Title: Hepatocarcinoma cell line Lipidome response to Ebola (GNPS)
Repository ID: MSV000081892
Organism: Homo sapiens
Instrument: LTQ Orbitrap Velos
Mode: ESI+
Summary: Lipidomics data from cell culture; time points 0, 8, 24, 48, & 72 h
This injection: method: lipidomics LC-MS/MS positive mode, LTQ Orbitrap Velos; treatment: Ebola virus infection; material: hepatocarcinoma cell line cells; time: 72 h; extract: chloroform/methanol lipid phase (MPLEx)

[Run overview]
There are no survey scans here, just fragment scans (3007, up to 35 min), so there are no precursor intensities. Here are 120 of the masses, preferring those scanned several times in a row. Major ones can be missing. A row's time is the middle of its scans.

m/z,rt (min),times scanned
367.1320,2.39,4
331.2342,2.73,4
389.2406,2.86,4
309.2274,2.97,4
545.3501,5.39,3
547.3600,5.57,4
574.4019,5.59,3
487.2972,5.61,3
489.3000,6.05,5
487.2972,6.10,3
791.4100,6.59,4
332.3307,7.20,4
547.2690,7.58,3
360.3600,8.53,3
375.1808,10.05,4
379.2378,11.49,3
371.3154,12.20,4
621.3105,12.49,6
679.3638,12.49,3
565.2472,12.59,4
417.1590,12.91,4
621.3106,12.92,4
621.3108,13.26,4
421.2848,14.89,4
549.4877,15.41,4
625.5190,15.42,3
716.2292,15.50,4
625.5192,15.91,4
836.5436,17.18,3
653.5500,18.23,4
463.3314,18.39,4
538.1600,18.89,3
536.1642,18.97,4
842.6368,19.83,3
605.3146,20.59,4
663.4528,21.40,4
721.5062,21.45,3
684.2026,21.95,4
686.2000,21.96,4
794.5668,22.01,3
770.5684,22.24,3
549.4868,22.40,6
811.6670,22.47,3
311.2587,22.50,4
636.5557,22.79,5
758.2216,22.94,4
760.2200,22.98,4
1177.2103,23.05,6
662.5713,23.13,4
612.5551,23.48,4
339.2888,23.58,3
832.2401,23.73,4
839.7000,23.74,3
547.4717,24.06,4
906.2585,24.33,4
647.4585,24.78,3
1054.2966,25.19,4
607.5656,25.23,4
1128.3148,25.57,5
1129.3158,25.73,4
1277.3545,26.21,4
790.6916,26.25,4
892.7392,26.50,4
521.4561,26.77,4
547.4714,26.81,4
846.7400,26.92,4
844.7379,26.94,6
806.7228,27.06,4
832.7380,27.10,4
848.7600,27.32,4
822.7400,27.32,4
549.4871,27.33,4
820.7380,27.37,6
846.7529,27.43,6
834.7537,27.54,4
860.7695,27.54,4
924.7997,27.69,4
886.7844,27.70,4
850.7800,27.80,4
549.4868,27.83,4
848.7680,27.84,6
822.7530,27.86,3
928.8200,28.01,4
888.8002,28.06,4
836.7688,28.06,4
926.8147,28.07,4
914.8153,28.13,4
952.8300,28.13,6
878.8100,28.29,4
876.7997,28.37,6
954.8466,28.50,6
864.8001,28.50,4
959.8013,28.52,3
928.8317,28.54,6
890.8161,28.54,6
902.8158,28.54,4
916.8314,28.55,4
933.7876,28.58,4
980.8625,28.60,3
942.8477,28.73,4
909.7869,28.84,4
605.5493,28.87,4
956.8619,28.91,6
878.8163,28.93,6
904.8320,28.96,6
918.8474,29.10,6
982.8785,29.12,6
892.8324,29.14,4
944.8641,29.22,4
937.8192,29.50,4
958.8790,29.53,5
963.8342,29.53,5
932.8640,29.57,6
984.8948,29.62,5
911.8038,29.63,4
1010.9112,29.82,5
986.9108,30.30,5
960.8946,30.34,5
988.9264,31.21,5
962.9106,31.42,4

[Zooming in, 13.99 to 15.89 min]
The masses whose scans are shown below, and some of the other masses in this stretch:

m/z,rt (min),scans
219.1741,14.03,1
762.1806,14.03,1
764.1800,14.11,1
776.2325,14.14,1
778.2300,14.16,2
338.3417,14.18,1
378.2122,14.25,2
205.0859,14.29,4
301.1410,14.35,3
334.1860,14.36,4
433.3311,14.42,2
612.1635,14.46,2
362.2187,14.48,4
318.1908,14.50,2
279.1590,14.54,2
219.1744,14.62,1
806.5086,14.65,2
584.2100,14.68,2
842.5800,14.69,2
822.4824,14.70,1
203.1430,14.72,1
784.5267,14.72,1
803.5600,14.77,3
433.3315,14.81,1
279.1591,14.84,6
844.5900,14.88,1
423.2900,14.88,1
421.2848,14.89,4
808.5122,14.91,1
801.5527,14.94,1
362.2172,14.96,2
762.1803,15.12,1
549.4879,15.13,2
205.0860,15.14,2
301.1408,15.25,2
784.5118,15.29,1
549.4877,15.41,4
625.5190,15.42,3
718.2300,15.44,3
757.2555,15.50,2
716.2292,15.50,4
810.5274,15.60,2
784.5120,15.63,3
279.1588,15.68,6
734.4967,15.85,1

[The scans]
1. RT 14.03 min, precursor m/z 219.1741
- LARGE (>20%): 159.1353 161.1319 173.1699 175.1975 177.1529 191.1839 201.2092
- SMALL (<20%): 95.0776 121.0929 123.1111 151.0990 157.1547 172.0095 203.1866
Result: Tentative composition C15H23O+. This scan alone may not settle the call. Much of the strong signal is not assigned to this ion.

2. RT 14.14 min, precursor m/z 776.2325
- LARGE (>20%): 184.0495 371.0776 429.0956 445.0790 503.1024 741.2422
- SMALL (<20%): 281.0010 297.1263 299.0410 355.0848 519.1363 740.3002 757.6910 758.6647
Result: Reads as siloxane background ion. This scan alone may not settle the call. Estimated probability 0.93.

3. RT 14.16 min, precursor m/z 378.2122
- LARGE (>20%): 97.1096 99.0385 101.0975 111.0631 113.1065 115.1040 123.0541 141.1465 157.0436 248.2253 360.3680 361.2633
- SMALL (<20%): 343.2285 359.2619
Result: Unassigned.

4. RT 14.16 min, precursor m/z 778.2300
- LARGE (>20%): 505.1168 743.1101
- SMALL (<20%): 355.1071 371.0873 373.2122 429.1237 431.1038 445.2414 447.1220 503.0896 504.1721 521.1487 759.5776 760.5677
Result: Reads as siloxane background ion. This scan alone may not settle the call. Estimated probability 0.93.

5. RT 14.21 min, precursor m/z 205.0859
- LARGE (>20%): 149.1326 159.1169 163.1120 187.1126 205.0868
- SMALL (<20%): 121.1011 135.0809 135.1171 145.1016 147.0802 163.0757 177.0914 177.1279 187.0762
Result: Tentative composition C12H13O3+. This scan alone may not settle the call.

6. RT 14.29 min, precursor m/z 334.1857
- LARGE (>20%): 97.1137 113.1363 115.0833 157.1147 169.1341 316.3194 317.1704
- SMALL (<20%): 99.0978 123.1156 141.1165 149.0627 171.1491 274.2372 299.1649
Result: Low-mass fragments fit 169.1341 C9H17N2O+.

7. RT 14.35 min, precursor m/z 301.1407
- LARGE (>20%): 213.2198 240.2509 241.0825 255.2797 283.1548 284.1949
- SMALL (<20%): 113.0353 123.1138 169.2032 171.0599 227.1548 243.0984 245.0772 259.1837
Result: Tentative composition C16H22NaO4+. Much of the strong signal is not assigned to this ion.

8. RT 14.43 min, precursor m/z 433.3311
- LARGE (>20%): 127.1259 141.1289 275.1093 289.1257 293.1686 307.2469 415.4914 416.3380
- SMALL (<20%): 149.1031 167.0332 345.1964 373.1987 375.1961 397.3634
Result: Tentative composition C27H45O4+. This scan alone may not settle the call. Much of the strong signal is not assigned to this ion.

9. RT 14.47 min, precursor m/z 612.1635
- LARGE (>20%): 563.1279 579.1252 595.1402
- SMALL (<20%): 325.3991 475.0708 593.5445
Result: Reads as siloxane background ion. This scan alone may not settle the call. Estimated probability 0.93.

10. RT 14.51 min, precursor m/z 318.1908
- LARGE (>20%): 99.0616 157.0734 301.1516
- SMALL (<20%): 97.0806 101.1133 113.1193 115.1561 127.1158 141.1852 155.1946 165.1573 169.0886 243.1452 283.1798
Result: The ion is C15H28NO6+. This scan alone may not settle the call.

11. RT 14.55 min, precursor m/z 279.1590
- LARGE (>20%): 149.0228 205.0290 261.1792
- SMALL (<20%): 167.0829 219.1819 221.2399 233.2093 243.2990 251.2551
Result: The ion is C16H23O4+. This scan alone may not settle the call. Much of the strong signal is not assigned to this ion.

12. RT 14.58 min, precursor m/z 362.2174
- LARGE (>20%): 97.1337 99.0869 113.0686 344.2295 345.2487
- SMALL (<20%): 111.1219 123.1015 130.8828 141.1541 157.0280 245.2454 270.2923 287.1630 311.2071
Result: The ion is C17H32NO7+. This scan alone may not settle the call. Much of the strong signal is not assigned to this ion.

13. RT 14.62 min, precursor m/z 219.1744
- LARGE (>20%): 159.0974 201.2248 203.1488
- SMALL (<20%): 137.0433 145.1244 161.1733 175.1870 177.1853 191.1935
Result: Tentative composition C15H23O+. This scan alone may not settle the call. Much of the strong signal is not assigned to this ion.

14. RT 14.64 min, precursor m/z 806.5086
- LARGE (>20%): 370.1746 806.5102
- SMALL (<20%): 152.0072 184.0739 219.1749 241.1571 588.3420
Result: Tentatively CC(C)Cc1cc(Cn2c(=O)n(Cc3cc(CC(C)C)c(O)c(C(C)(C)C)c3)c(=O)n(Cc3cc(CC(C)C)c(O)c(C(C)(C)C)c3)c2=O)cc(C(C)(C)C)c1O or a related isomer (C48H69N3O6, [M+Na]+). Estimated probability 0.51.
Peak formulas, by exact mass: 806.5102: C48H69N3NaO6+ (precursor); 370.1746: C18H25N3NaO4+; 241.1571: C15H22NaO+; 219.1749: C15H23O+; 152.0072: C3H3N3NaO3+

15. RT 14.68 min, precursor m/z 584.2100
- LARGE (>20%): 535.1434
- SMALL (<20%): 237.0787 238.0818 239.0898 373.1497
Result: Formula candidates: C28H35NNaO11+ 0.40.

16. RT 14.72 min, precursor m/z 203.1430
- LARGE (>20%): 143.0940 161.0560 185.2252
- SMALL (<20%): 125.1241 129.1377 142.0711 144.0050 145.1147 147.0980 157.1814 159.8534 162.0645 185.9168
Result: Tentative composition C14H19O+. This scan alone may not settle the call. Much of the strong signal is not assigned to this ion.

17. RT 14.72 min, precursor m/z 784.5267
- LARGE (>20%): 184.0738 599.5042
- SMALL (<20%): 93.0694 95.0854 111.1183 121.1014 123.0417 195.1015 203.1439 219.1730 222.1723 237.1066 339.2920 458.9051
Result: Elutes with scan 14, and the two masses fit one molecule, C48H69N3O6, as [M+Na]+ there and [M+H]+ here. From this scan alone: Low-mass fragments fit 121.1014 C9H13+, 95.0854 C7H11+, 93.0694 C7H9+.

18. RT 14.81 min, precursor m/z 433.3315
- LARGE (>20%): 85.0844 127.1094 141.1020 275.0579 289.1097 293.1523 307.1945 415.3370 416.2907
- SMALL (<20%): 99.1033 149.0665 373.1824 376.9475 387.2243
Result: Tentative composition C27H45O4+. This scan alone may not settle the call. Much of the strong signal is not assigned to this ion.

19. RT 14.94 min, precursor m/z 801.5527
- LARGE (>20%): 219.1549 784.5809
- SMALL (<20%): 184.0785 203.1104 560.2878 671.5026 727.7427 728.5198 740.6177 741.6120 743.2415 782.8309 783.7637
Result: Tentative composition C48H73N4O6+. This ion alone may not settle the call. Much of the strong signal is not assigned to this ion.

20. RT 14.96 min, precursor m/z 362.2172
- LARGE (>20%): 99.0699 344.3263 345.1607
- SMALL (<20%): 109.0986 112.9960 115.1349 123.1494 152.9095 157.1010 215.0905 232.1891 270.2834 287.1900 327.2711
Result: The ion is C17H32NO7+. This scan alone may not settle the call. Much of the strong signal is not assigned to this ion.

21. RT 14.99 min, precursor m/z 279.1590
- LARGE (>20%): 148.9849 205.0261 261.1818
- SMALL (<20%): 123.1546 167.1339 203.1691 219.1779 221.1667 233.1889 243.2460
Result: The ion is C16H23O4+. This scan alone may not settle the call. Much of the strong signal is not assigned to this ion.

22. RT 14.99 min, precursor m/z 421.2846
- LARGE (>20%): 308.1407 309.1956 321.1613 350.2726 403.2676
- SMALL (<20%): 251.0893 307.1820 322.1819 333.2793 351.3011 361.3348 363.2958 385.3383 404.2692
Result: C27H37N2O2+; most likely C27H36N2O2 as [M+H]+. No structure assigned. Estimated probability 0.79.
Peak formulas, by exact mass: 350.2726: C24H34N2+•; 322.1819: C21H24NO2+ (C6H13N lost); 321.1613: C20H21N2O2+ (C7H16 lost); 309.1956: C20H25N2O+ (C7H12O lost); 307.1820: C20H23N2O+ (C7H14O lost)

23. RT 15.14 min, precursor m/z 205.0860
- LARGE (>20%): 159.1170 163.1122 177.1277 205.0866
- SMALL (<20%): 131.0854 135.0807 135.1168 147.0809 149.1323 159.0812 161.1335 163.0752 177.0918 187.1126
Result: Tentative composition C12H13O3+. This scan alone may not settle the call.

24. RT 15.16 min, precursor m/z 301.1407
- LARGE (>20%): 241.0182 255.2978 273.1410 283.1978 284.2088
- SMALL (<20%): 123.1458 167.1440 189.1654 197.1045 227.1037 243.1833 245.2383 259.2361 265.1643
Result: Tentative composition C16H22NaO4+. Much of the strong signal is not assigned to this ion.

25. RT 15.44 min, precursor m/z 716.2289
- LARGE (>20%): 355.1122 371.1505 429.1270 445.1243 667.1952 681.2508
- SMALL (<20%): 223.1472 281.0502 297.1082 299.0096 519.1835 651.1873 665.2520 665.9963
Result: Reads as siloxane background ion. This scan alone may not settle the call. Estimated probability 0.93.

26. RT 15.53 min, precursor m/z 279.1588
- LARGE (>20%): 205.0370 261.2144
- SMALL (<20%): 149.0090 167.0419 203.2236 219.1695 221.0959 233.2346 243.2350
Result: The ion is C16H23O4+. This scan alone may not settle the call. Much of the strong signal is not assigned to this ion.

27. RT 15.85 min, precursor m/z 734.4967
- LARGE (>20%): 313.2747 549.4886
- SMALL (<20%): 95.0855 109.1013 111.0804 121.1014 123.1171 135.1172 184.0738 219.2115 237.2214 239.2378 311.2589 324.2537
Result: C38H73NO10P+; most likely C38H72NO10P as [M+H]+. No structure assigned. Estimated probability 0.99.
Peak formulas, by exact mass: 549.4886: C35H65O4+ (C3H8NO6P lost); 324.2537: C19H34NO3+; 313.2747: C19H37O3+; 311.2589: C19H35O3+; 239.2378: C16H31O+; 237.2214: C16H29O+; 219.2115: C16H27+; 184.0738: C5H15NO4P+; 135.1172: C10H15+; 123.1171: C9H15+; 121.1014: C9H13+; 111.0804: C7H11O+; 109.1013: C8H13+; 95.0855: C7H11+

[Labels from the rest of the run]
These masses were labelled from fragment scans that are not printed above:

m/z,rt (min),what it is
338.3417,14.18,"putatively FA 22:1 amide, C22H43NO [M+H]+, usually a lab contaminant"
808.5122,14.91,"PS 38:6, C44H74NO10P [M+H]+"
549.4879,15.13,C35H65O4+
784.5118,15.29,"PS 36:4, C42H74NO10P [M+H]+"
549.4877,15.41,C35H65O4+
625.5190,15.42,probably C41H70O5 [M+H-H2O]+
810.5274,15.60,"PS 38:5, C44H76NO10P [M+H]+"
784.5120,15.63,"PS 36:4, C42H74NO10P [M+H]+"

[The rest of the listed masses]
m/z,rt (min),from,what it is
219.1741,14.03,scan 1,tentatively C15H23O+ (the spectrum may be mixed)
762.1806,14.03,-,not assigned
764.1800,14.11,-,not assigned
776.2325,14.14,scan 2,probably a siloxane background ion
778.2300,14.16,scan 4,probably a siloxane background ion
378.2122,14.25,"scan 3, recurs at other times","not assigned (perhaps background, or a peak's tail)"
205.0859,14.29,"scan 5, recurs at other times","tentatively C12H13O3+ (perhaps background, or a peak's tail)"
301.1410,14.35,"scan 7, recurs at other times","tentatively C16H22NaO4+ (the spectrum may be mixed) (perhaps background, or a peak's tail)"
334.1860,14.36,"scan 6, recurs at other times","not assigned (perhaps background, or a peak's tail)"
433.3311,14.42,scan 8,tentatively C27H45O4+ (the spectrum may be mixed)
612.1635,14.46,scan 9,probably a siloxane background ion
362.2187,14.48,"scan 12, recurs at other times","probably C17H32NO7+ (the spectrum may be mixed) (perhaps background, or a peak's tail)"
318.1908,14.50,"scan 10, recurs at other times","probably C15H28NO6+ (perhaps background, or a peak's tail)"
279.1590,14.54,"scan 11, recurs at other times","probably C16H23O4+ (the spectrum may be mixed) (perhaps background, or a peak's tail)"
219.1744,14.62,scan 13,tentatively C15H23O+ (the spectrum may be mixed)
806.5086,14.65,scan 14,"tentatively CC(C)Cc1cc(Cn2c(=O)n(Cc3cc(CC(C)C)c(O)c(C(C)(C)C)c3)c(=O)n(Cc3cc(CC(C)C)c(O)c(C(C)(C)C)c3)c2=O)cc(C(C)(C)C)c1O or an isomer, C48H69N3O6 [M+Na]+, usually a lab contaminant"
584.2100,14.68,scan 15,not assigned
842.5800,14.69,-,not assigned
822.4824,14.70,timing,"probably [M+K]+ of the molecule that gives 806.5086 (C48H69N3O6), usually a lab contaminant"
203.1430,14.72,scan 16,tentatively C14H19O+ (the spectrum may be mixed)
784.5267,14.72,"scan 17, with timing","probably [M+H]+ of the molecule that gives 806.5086 (C48H69N3O6), usually a lab contaminant"
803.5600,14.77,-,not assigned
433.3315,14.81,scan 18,tentatively C27H45O4+ (the spectrum may be mixed)
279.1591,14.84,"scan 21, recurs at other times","probably C16H23O4+ (the spectrum may be mixed) (perhaps background, or a peak's tail)"
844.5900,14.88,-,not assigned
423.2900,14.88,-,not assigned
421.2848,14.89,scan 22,probably C27H36N2O2 [M+H]+
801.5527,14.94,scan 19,tentatively C48H73N4O6+ (the spectrum may be mixed)
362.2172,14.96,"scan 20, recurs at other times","probably C17H32NO7+ (the spectrum may be mixed) (perhaps background, or a peak's tail)"
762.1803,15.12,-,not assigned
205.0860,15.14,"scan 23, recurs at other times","tentatively C12H13O3+ (perhaps background, or a peak's tail)"
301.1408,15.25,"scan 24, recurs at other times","tentatively C16H22NaO4+ (the spectrum may be mixed) (perhaps background, or a peak's tail)"
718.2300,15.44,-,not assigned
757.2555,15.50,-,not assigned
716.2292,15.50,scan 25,probably a siloxane background ion
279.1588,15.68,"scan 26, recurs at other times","probably C16H23O4+ (the spectrum may be mixed) (perhaps background, or a peak's tail)"
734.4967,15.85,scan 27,probably C38H72NO10P [M+H]+

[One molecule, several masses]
- At 14.65 min, 3 masses probably come from one molecule, tentatively CC(C)Cc1cc(Cn2c(=O)n(Cc3cc(CC(C)C)c(O)c(C(C)(C)C)c3)c(=O)n(Cc3cc(CC(C)C)c(O)c(C(C)(C)C)c3)c2=O)cc(C(C)(C)C)c1O or an isomer (C48H69N3O6), usually a lab contaminant: 806.5086 [M+Na]+, 784.5267 [M+H]+ and 822.4824 [M+K]+.